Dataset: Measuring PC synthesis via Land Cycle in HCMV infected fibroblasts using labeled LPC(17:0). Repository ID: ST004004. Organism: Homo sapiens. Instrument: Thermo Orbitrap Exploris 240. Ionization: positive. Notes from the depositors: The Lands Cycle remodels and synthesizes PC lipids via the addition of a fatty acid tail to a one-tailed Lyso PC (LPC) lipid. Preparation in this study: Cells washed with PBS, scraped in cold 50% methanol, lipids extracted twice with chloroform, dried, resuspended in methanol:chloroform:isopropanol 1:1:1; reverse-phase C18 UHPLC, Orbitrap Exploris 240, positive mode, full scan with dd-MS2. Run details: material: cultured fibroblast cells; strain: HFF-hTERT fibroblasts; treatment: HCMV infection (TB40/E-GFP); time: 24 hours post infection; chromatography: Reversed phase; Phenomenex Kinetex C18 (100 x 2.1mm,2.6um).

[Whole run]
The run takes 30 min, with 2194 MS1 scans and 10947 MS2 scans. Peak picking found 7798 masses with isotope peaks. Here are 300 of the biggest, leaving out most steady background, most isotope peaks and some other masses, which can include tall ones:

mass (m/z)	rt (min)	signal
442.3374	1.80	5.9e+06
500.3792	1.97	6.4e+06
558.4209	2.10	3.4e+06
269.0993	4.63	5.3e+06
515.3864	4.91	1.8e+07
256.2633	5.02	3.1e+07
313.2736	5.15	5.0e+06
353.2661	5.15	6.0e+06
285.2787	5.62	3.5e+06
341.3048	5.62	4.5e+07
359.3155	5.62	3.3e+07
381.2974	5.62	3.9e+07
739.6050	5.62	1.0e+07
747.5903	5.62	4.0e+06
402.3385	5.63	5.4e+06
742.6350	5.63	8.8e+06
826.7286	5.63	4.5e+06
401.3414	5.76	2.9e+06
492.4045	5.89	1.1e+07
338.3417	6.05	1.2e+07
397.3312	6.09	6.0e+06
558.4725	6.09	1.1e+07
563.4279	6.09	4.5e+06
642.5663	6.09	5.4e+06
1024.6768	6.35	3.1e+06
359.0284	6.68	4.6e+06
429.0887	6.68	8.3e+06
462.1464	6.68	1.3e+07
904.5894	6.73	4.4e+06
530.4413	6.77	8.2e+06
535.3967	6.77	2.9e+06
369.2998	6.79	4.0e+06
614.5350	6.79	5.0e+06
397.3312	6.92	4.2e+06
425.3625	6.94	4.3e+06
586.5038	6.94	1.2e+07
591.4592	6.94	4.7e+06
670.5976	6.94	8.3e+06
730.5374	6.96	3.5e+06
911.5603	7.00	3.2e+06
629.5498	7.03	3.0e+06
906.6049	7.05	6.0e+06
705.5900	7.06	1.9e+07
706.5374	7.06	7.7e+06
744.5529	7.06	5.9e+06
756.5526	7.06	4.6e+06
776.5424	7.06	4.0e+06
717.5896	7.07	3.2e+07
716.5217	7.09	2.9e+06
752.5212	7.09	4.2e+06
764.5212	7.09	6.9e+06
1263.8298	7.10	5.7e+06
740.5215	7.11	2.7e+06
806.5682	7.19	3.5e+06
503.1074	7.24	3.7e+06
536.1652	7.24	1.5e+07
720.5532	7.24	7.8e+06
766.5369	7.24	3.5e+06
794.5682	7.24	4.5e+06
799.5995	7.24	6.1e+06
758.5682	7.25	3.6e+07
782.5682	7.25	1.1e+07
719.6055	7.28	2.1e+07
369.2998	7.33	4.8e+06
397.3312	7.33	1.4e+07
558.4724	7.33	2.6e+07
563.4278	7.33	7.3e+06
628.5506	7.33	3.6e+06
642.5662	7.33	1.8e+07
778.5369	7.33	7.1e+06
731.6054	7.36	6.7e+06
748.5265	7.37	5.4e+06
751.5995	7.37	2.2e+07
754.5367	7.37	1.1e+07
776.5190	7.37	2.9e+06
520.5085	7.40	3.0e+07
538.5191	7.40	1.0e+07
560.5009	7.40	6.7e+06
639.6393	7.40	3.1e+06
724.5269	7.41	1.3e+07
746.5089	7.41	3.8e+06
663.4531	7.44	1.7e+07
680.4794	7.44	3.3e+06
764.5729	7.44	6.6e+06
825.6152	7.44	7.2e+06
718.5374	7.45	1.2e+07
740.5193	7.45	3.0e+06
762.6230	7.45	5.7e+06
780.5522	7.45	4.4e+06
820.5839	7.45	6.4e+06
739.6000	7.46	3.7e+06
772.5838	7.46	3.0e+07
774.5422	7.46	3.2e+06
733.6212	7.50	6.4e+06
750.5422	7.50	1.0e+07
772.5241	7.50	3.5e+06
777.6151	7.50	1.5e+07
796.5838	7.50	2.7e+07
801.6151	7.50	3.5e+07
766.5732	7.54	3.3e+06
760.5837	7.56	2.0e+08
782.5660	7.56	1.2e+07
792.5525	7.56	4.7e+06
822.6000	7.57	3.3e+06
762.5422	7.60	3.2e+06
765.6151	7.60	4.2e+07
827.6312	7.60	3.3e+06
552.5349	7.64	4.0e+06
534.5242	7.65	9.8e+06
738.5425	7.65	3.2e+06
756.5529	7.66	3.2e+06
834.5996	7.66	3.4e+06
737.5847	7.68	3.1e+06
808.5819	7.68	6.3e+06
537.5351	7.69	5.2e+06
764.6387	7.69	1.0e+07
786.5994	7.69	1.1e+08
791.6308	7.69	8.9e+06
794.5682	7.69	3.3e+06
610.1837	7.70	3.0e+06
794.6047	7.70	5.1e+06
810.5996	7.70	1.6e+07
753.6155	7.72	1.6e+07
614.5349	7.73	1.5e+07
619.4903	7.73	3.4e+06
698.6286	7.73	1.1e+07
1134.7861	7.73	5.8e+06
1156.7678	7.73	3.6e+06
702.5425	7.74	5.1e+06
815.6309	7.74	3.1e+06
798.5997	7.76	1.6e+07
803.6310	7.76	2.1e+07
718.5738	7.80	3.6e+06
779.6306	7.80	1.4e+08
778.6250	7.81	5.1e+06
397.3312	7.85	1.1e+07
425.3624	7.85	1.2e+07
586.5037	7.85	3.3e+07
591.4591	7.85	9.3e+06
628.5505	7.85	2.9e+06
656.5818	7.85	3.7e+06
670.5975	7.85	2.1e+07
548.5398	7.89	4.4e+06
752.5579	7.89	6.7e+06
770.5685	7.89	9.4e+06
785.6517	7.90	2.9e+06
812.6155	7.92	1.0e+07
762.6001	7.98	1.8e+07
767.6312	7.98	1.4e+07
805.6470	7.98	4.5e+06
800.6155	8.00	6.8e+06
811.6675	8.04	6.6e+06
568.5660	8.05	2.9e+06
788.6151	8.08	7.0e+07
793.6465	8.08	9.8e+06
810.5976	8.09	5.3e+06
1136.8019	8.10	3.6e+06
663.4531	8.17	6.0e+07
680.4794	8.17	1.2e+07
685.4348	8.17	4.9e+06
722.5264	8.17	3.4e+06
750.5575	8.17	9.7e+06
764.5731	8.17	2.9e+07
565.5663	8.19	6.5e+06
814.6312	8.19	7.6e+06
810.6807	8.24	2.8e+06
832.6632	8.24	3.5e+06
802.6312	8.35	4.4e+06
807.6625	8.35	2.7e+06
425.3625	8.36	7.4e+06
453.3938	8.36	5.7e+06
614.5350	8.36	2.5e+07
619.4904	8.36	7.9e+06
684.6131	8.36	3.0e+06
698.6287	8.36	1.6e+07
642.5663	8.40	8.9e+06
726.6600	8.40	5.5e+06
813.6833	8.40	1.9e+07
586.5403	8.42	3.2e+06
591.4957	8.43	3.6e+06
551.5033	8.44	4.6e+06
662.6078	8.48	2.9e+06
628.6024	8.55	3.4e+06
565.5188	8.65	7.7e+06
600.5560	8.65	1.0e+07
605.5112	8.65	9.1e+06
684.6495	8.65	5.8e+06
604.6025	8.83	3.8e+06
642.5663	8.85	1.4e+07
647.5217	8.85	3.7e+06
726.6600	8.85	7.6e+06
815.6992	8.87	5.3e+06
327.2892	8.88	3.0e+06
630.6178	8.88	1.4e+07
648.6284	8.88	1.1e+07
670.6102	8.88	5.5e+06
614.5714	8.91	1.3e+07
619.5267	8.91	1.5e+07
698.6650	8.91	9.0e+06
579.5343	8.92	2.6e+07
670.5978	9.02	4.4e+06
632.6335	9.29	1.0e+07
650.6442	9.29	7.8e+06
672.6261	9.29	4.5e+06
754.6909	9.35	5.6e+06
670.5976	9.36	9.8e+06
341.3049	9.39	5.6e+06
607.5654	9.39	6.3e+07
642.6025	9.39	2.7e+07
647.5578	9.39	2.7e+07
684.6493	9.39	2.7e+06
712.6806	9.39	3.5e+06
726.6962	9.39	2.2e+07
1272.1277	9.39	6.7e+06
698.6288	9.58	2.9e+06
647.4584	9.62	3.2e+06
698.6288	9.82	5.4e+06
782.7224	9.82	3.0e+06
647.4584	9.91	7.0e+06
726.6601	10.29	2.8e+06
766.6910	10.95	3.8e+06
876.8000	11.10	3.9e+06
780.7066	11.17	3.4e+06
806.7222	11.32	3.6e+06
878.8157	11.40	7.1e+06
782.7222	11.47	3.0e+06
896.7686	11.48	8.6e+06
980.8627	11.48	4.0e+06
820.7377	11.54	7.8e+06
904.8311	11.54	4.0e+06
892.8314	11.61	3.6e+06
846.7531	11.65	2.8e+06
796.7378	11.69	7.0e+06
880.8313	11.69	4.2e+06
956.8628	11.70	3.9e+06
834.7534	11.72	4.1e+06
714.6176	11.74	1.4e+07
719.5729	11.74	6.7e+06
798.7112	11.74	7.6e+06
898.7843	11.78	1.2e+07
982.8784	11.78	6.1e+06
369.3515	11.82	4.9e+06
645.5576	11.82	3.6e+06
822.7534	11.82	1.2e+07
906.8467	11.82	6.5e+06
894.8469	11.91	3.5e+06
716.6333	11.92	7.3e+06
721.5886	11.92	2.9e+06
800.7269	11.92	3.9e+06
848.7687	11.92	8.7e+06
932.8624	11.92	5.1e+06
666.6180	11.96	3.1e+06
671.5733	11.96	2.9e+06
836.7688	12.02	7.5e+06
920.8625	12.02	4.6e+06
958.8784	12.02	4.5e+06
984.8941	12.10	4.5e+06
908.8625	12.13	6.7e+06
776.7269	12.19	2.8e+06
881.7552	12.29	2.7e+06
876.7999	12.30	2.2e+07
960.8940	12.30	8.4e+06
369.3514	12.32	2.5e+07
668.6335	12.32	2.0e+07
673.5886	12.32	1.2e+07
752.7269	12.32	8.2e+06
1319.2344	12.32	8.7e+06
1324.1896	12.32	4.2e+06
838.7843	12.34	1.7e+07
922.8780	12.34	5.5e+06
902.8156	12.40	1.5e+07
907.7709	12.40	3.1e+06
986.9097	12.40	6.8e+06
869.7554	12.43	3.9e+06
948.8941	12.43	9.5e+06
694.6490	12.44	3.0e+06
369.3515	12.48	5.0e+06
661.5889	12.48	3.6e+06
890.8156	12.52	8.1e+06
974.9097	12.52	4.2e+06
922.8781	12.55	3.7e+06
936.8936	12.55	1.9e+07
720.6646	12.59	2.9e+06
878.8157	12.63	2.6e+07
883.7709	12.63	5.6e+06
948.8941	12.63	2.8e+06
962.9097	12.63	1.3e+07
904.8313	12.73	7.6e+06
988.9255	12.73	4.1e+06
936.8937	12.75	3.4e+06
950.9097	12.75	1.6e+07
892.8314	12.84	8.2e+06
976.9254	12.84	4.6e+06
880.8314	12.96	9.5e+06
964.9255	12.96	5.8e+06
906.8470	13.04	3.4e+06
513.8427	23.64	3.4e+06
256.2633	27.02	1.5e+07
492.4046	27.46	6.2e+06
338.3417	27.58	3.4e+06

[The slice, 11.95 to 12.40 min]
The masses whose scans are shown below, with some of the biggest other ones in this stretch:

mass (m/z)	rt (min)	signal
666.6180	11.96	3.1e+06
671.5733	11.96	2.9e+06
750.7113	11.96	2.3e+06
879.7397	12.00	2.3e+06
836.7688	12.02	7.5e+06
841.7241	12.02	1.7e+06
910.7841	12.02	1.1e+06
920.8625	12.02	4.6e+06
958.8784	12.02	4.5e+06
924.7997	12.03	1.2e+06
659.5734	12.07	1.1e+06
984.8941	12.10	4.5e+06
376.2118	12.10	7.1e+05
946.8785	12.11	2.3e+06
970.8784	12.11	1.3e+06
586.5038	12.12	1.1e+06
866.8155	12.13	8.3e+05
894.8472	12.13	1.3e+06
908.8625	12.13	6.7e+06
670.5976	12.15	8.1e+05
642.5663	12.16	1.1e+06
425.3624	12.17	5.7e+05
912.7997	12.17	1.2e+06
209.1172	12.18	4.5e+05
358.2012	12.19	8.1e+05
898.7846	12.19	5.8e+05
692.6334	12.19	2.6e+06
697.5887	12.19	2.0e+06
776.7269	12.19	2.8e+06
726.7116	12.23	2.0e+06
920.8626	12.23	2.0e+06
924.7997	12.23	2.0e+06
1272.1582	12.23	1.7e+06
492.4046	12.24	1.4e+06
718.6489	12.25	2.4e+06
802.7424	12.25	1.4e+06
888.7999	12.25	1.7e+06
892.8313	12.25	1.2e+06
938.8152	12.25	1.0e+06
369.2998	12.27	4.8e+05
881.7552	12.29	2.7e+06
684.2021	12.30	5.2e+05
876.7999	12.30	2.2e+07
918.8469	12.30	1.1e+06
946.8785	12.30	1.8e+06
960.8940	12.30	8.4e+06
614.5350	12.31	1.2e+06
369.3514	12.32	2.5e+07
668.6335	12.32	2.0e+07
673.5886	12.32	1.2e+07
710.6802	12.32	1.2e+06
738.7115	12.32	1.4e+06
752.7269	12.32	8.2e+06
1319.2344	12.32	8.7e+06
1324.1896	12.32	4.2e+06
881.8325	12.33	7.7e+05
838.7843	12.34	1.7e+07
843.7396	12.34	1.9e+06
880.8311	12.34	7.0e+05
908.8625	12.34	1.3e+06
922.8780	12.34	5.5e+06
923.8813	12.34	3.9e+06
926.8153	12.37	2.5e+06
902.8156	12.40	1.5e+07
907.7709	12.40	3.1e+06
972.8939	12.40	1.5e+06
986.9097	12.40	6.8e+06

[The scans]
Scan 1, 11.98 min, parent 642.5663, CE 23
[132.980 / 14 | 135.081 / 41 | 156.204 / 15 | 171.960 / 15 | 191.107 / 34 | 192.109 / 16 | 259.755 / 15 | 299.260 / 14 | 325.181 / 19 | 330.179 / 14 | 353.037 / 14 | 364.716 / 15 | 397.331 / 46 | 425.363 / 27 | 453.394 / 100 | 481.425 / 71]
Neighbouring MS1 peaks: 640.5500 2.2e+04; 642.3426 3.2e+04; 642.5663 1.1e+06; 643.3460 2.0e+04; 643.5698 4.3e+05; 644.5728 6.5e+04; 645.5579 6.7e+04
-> Tentative composition C38H76NO6+.
Peak formulas, by exact mass:
  481.425 C30H57O4+
  453.394 C28H53O4+
  425.363 C26H49O4+
  397.331 C24H45O4+
  299.260 C21H33N+•
  191.107 C12H15O2+
  135.081 C9H11O+

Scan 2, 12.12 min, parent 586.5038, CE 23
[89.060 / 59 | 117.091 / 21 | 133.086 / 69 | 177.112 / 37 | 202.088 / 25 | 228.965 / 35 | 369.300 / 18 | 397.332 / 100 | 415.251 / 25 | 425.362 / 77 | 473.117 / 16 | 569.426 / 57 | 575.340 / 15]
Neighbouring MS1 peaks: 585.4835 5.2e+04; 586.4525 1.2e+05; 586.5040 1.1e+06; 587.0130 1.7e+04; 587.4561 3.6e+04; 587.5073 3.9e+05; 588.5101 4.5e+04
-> Tentative composition C34H68NO6+.
Peak formulas, by exact mass:
  425.362 C26H49O4+
  397.332 C24H45O4+
  369.300 C22H41O4+
  117.091 C6H13O2+

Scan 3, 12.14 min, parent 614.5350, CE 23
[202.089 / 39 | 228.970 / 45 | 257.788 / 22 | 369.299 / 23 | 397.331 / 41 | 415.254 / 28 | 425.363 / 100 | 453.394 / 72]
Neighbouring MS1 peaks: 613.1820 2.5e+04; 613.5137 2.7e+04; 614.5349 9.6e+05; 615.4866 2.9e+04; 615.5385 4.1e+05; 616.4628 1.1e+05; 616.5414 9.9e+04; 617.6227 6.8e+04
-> Tentative composition C36H72NO6+.
Peak formulas, by exact mass:
  453.394 C28H53O4+
  425.363 C26H49O4+
  397.331 C24H45O4+
  369.299 C22H41O4+

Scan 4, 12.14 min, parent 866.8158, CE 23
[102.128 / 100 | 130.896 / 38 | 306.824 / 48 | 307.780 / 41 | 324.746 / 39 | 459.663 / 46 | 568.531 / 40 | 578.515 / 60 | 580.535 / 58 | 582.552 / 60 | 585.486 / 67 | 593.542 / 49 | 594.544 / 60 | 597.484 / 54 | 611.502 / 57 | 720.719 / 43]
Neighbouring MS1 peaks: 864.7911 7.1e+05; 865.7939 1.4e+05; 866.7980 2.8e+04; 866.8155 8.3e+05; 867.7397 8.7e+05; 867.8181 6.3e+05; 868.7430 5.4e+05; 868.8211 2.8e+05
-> Tentative composition C54H108NO6+. Some main peaks are unassigned, so the spectrum may be mixed.

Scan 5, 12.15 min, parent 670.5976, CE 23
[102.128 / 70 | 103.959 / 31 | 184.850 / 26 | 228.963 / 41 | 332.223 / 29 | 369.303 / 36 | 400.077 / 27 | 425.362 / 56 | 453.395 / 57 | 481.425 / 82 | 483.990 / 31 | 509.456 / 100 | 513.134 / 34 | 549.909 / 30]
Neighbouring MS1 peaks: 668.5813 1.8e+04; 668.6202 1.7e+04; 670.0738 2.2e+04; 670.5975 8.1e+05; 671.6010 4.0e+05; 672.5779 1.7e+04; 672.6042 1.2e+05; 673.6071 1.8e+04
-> Ion formula C40H80NO6+; adduct and structure open. Class: Glycerolipids.
Peak formulas, by exact mass:
  509.456 C32H61O4+
  481.425 C30H57O4+
  453.395 C28H53O4+
  425.362 C26H49O4+

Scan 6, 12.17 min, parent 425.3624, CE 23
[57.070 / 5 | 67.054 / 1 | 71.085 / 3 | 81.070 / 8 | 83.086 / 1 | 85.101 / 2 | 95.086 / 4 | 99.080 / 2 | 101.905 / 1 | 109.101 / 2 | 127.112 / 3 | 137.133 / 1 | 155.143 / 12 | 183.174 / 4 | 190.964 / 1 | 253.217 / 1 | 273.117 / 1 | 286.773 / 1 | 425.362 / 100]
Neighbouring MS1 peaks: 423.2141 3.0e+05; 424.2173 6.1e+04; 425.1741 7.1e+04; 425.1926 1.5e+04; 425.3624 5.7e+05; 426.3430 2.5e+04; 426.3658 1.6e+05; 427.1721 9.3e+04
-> Ion formula C26H49O4+; adduct and structure open. Possibly formed in the source.
Peak formulas, by exact mass:
  425.362 C26H49O4+ precursor
  183.174 C12H23O+
  155.143 C10H19O+
  137.133 C10H17+
  127.112 C8H15O+
  109.101 C8H13+
  99.080 C6H11O+
  95.086 C7H11+
  85.101 C6H13+
  83.086 C6H11+
  81.070 C6H9+
  71.085 C5H11+
  67.054 C5H7+
  57.070 C4H9+

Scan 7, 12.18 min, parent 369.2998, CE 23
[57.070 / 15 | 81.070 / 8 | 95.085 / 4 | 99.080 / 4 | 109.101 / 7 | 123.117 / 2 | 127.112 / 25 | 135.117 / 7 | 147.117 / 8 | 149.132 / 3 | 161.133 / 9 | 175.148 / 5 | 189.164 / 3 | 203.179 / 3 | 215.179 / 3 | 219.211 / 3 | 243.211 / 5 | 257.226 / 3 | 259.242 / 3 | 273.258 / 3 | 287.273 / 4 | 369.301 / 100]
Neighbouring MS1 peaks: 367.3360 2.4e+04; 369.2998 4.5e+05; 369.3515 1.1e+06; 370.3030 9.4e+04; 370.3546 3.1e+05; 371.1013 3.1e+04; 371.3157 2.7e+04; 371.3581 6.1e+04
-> Tentative composition C22H41O4+. The spectrum may be mixed.
Peak formulas, by exact mass:
  369.301 C22H41O4+ precursor
  287.273 C21H35+
  273.258 C20H33+
  259.242 C19H31+
  257.226 C19H29+
  219.211 C16H27+
  189.164 C14H21+
  175.148 C13H19+
  161.133 C12H17+
  149.132 C11H17+
  147.117 C11H15+
  135.117 C10H15+
  127.112 C8H15O+
  123.117 C9H15+
  109.101 C8H13+
  99.080 C6H11O+
  95.085 C7H11+
  81.070 C6H9+
  57.070 C4H9+

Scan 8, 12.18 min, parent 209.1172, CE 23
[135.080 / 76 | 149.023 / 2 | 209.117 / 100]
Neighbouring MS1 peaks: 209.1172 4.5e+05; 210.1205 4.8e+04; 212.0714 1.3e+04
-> Likely formula C12H16O3 ([M+H]+, ion C12H17O3+).
Peak formulas, by exact mass:
  209.117 C12H17O3+ precursor
  135.080 C9H11O+

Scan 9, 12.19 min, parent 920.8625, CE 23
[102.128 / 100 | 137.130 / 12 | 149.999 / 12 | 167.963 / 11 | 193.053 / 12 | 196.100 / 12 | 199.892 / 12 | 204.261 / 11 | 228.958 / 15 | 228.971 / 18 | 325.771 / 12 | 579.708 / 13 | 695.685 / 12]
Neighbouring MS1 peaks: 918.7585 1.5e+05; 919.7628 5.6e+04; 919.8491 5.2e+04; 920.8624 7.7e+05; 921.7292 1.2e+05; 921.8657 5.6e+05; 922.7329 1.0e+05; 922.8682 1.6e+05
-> Tentative composition C58H114NO6+.

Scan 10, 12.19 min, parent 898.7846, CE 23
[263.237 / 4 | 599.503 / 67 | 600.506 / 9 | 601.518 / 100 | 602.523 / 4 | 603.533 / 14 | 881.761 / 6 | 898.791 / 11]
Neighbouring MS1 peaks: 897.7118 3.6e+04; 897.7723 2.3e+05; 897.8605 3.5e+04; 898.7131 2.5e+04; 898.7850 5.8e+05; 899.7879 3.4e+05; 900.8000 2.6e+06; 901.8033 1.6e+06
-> triacylglycerol; TG 54:5; C57H100O6; [M+NH4]+. Only the total of carbons and double bonds is known.
Peak formulas, by exact mass:
  898.791 C57H104NO6+ precursor
  881.761 C57H101O6+
  603.533 C39H71O4+
  601.518 C39H69O4+
  599.503 C39H67O4+
  263.237 C18H31O+

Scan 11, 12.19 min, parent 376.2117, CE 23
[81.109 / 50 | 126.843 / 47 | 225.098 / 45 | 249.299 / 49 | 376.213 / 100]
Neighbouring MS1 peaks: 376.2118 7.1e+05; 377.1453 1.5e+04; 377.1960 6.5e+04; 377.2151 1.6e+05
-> Tentative composition C21H30NO5+. This scan alone may not settle the call. Some main peaks are unassigned, so the spectrum may be mixed.

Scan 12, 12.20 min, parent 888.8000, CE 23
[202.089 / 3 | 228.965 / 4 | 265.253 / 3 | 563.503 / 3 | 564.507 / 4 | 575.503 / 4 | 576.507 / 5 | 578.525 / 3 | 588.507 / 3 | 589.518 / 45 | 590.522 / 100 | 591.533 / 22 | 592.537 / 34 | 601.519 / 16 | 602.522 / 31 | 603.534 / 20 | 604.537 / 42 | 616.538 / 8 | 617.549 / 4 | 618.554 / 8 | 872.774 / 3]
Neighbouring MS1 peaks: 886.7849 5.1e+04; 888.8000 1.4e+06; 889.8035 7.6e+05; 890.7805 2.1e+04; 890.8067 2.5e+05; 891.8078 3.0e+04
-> triacylglycerol; TG 53:3; C56H102O6; [M+NH4]+.
Peak formulas, by exact mass:
  603.534 C39H71O4+
  601.519 C39H69O4+
  591.533 C38H71O4+
  589.518 C38H69O4+
  575.503 C37H67O4+

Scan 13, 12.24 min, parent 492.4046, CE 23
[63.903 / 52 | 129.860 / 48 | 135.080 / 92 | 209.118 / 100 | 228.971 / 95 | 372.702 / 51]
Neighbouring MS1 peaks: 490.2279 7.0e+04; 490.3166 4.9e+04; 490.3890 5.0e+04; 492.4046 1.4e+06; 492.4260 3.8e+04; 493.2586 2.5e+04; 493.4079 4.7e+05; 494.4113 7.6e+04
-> Tentative composition C30H54NO4+. This scan alone may not settle the call. Some main peaks are unassigned, so the spectrum may be mixed.

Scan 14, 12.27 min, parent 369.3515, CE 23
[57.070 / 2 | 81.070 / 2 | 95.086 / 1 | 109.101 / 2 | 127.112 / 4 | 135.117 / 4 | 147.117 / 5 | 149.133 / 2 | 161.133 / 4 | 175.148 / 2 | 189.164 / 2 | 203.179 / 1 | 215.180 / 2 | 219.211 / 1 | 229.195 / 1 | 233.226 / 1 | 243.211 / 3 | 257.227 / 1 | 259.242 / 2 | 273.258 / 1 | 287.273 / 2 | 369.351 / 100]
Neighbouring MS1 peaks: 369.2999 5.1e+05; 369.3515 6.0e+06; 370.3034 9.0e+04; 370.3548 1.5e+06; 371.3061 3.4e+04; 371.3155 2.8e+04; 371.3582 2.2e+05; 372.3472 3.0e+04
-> Ion formula C27H45+; adduct and structure open. Possibly formed in the source.
Peak formulas, by exact mass:
  369.351 C27H45+ precursor
  287.273 C21H35+
  273.258 C20H33+
  259.242 C19H31+
  257.227 C19H29+
  243.211 C18H27+
  233.226 C17H29+
  229.195 C17H25+
  219.211 C16H27+
  215.180 C16H23+
  203.179 C15H23+
  189.164 C14H21+
  175.148 C13H19+
  161.133 C12H17+
  149.133 C11H17+
  147.117 C11H15+
  135.117 C10H15+
  109.101 C8H13+
  95.086 C7H11+
  81.070 C6H9+
  57.070 C4H9+

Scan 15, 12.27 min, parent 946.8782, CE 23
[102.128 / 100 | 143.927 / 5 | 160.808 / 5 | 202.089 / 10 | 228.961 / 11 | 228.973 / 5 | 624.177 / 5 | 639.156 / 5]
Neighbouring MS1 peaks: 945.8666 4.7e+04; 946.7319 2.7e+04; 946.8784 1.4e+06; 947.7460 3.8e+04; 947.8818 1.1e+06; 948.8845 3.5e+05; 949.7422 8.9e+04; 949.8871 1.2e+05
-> Ion formula C60H116NO6+; adduct and structure open. This scan alone may not settle the call.

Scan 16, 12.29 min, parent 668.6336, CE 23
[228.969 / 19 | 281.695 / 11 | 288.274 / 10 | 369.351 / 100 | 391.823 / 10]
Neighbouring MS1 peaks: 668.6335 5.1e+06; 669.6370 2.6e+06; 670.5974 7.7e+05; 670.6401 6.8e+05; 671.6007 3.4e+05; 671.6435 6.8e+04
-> cholesteryl ester; CE 18:1; C45H78O2; [M+NH4]+.
Peak formulas, by exact mass:
  369.351 C27H45+

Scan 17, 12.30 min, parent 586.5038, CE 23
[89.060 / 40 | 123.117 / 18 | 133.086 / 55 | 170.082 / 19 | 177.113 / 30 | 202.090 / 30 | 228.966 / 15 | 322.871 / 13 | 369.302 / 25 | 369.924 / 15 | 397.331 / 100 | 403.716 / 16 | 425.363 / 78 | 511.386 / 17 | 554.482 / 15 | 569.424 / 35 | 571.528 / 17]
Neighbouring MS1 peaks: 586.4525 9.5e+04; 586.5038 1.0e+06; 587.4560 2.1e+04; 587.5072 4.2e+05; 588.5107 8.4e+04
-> Tentative composition C34H68NO6+.
Peak formulas, by exact mass:
  425.363 C26H49O4+
  397.331 C24H45O4+
  170.082 C8H12NO3+
  123.117 C9H15+

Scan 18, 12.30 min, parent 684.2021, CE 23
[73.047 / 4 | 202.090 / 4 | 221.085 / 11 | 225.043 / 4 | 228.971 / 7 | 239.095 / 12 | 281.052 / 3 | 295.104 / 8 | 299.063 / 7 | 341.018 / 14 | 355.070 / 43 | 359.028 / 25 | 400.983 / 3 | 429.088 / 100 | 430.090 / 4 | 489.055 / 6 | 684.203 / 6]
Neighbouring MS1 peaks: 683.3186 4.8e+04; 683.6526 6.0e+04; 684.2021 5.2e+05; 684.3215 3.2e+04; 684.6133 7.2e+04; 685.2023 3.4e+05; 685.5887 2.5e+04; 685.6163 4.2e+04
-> Reads as siloxane background ion.

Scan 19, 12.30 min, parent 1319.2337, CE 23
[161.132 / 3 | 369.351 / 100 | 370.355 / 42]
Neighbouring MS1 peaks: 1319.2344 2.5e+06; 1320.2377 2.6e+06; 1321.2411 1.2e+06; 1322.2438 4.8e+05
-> Elutes with scan 16, and the two masses fit one molecule, C45H78O2, as [M+NH4]+ there and [2M+NH4]+ here. [2M+NH4]+ of CE 18:1, C45H78O2. Another ion of the same compound would help confirm this.
Peak formulas, by exact mass:
  369.351 C27H45+

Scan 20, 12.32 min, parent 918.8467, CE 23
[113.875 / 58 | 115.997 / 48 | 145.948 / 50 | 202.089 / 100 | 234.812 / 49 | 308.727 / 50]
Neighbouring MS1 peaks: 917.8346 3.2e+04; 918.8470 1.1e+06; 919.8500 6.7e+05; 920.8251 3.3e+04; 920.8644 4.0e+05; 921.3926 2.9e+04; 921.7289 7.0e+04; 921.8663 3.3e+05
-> Tentative composition C58H112NO6+. Some main peaks are unassigned, so the spectrum may be mixed.

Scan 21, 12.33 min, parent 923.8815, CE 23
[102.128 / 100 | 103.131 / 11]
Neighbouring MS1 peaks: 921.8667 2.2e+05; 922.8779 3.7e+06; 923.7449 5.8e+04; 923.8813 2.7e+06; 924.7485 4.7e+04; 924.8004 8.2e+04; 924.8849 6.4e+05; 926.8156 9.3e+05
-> Tentative composition C58H116NO6+. The selected precursor is its M+1 isotope peak.

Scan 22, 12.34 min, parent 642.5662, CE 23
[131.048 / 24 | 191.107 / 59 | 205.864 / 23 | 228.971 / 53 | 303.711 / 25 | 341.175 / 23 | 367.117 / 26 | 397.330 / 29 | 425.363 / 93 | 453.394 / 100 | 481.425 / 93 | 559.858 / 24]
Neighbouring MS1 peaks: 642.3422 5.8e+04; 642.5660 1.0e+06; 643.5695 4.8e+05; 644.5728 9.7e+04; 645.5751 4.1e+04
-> Tentative composition C38H76NO6+.
Peak formulas, by exact mass:
  481.425 C30H57O4+
  453.394 C28H53O4+
  425.363 C26H49O4+
  397.330 C24H45O4+
  191.107 C12H15O2+

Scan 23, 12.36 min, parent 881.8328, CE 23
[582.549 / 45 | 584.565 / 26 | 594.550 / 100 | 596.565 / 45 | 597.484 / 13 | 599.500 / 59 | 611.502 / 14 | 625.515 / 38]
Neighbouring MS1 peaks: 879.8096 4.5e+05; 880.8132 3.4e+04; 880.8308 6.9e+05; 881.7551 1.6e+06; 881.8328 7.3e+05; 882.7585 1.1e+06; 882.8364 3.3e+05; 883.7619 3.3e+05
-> Tentative composition C55H110NO6+. The selected precursor is its M+1 isotope peak. The spectrum may be mixed.

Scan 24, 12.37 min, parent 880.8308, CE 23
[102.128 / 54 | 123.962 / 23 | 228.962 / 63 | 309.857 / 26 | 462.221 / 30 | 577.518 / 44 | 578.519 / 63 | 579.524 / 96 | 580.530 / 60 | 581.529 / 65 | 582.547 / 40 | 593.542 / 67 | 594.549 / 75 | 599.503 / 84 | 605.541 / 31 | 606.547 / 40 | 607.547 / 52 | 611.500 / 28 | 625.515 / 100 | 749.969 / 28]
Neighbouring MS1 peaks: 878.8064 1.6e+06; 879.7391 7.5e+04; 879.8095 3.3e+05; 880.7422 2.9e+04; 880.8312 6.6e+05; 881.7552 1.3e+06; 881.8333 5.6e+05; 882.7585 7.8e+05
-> Tentative composition C55H110NO6+.

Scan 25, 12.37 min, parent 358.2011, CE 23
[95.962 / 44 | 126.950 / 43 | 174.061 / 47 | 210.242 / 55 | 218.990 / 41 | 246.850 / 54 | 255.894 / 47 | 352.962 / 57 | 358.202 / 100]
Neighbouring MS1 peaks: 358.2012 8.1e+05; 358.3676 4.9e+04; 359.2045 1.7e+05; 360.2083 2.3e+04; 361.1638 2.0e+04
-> Tentative composition C21H28NO4+. This scan alone may not settle the call.

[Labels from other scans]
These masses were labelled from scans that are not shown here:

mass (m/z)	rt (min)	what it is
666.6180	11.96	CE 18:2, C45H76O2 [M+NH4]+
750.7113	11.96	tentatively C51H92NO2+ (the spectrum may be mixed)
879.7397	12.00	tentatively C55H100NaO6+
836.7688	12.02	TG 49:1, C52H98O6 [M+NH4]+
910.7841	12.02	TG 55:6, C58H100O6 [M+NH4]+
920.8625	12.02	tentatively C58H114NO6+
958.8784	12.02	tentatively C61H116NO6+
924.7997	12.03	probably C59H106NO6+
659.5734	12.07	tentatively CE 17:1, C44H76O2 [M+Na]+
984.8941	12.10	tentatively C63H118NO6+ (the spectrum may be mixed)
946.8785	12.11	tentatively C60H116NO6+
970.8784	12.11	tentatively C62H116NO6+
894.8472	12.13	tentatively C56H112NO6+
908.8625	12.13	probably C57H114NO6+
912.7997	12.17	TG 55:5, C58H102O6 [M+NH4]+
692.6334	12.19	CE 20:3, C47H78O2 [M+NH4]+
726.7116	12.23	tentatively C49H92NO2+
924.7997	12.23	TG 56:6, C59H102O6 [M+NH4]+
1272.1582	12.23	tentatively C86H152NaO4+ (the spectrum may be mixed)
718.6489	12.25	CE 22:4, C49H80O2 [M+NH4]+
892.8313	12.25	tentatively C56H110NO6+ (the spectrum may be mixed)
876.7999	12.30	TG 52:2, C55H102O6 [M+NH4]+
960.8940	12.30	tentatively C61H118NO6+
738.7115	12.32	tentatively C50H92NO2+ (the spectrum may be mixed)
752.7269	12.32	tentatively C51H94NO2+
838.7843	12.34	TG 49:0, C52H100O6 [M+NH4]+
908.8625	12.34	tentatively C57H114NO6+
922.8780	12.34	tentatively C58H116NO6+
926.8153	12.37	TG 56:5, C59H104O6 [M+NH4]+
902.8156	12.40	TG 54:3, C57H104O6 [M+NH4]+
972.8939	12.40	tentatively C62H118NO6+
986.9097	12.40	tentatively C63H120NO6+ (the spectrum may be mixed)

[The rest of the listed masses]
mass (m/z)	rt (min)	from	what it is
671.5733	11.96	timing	probably [M+Na]+ of the molecule that gives 666.6180 (CE 18:2)
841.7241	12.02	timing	probably [M+Na]+ of the molecule that gives 836.7688 (TG 49:1)
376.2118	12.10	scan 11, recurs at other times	tentatively C21H30NO5+ (the spectrum may be mixed) (perhaps background, or a peak's tail)
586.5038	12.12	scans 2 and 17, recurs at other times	tentatively C34H68NO6+ (perhaps background, or a peak's tail)
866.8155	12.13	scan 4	tentatively C54H108NO6+ (the spectrum may be mixed)
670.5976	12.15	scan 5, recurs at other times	C40H80NO6+ (perhaps background, or a peak's tail)
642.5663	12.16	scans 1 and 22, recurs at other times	tentatively C38H76NO6+ (perhaps background, or a peak's tail)
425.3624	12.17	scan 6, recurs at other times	C26H49O4+ (perhaps background, or a peak's tail)
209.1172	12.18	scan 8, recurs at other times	probably C12H16O3 [M+H]+ (perhaps background, or a peak's tail)
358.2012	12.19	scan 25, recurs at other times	tentatively C21H28NO4+ (perhaps background, or a peak's tail)
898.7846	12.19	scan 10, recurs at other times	TG 54:5, C57H100O6 [M+NH4]+ (perhaps background, or a peak's tail)
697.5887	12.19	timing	probably [M+Na]+ of the molecule that gives 692.6334 (CE 20:3)
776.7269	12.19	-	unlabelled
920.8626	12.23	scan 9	tentatively C58H114NO6+
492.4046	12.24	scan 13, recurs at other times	tentatively C30H54NO4+ (the spectrum may be mixed) (perhaps background, or a peak's tail)
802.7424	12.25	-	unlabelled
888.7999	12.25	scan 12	TG 53:3, C56H102O6 [M+NH4]+
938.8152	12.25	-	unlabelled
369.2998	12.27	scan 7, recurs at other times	tentatively C22H41O4+ (the spectrum may be mixed) (perhaps background, or a peak's tail)
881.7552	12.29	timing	probably [M+Na]+ of the molecule that gives 876.7999 (TG 52:2)
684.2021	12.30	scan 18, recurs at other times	probably a siloxane background ion (perhaps background, or a peak's tail)
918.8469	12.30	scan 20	tentatively C58H112NO6+ (the spectrum may be mixed)
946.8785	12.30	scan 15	probably C60H116NO6+
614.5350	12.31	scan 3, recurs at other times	tentatively C36H72NO6+ (perhaps background, or a peak's tail)
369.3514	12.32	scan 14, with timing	C27H45+, probably an in-source fragment of the molecule that gives 668.6335 (CE 18:1)
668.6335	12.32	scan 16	CE 18:1, C45H78O2 [M+NH4]+
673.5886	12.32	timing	probably [M+Na]+ of the molecule that gives 668.6335 (CE 18:1)
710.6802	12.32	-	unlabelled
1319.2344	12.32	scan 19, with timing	probably [2M+NH4]+ of the molecule that gives 668.6335 (CE 18:1)
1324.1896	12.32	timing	probably [2M+Na]+ of the molecule that gives 668.6335 (CE 18:1)
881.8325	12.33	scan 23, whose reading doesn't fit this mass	unlabelled
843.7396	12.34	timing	probably [M+Na]+ of the molecule that gives 838.7843 (TG 49:0)
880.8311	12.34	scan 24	tentatively C55H110NO6+
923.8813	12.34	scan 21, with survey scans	probably an isotope peak of 922.8780
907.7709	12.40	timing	probably [M+Na]+ of the molecule that gives 902.8156 (TG 54:3)

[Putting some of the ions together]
- At 11.96 min, 2 masses probably come from one molecule, CE 18:2 (C45H76O2): 666.6180 [M+NH4]+ and 671.5733 [M+Na]+.
- At 12.02 min, 2 masses probably come from one molecule, TG 49:1 (C52H98O6): 836.7688 [M+NH4]+ and 841.7241 [M+Na]+.
- At 12.19 min, 2 masses probably come from one molecule, CE 20:3 (C47H78O2): 692.6334 [M+NH4]+ and 697.5887 [M+Na]+.
- At 12.30 min, 2 masses probably come from one molecule, TG 52:2 (C55H102O6): 876.7999 [M+NH4]+ and 881.7552 [M+Na]+.
- At 12.32 min, 5 masses probably come from one molecule, CE 18:1 (C45H78O2): 668.6335 [M+NH4]+, 673.5886 [M+Na]+, 1324.1896 [2M+Na]+, 1319.2344 [2M+NH4]+ and 369.3514 fragment.
- At 12.34 min, 2 masses probably come from one molecule, TG 49:0 (C52H100O6): 838.7843 [M+NH4]+ and 843.7396 [M+Na]+.
- At 12.40 min, 2 masses probably come from one molecule, TG 54:3 (C57H104O6): 902.8156 [M+NH4]+ and 907.7709 [M+Na]+.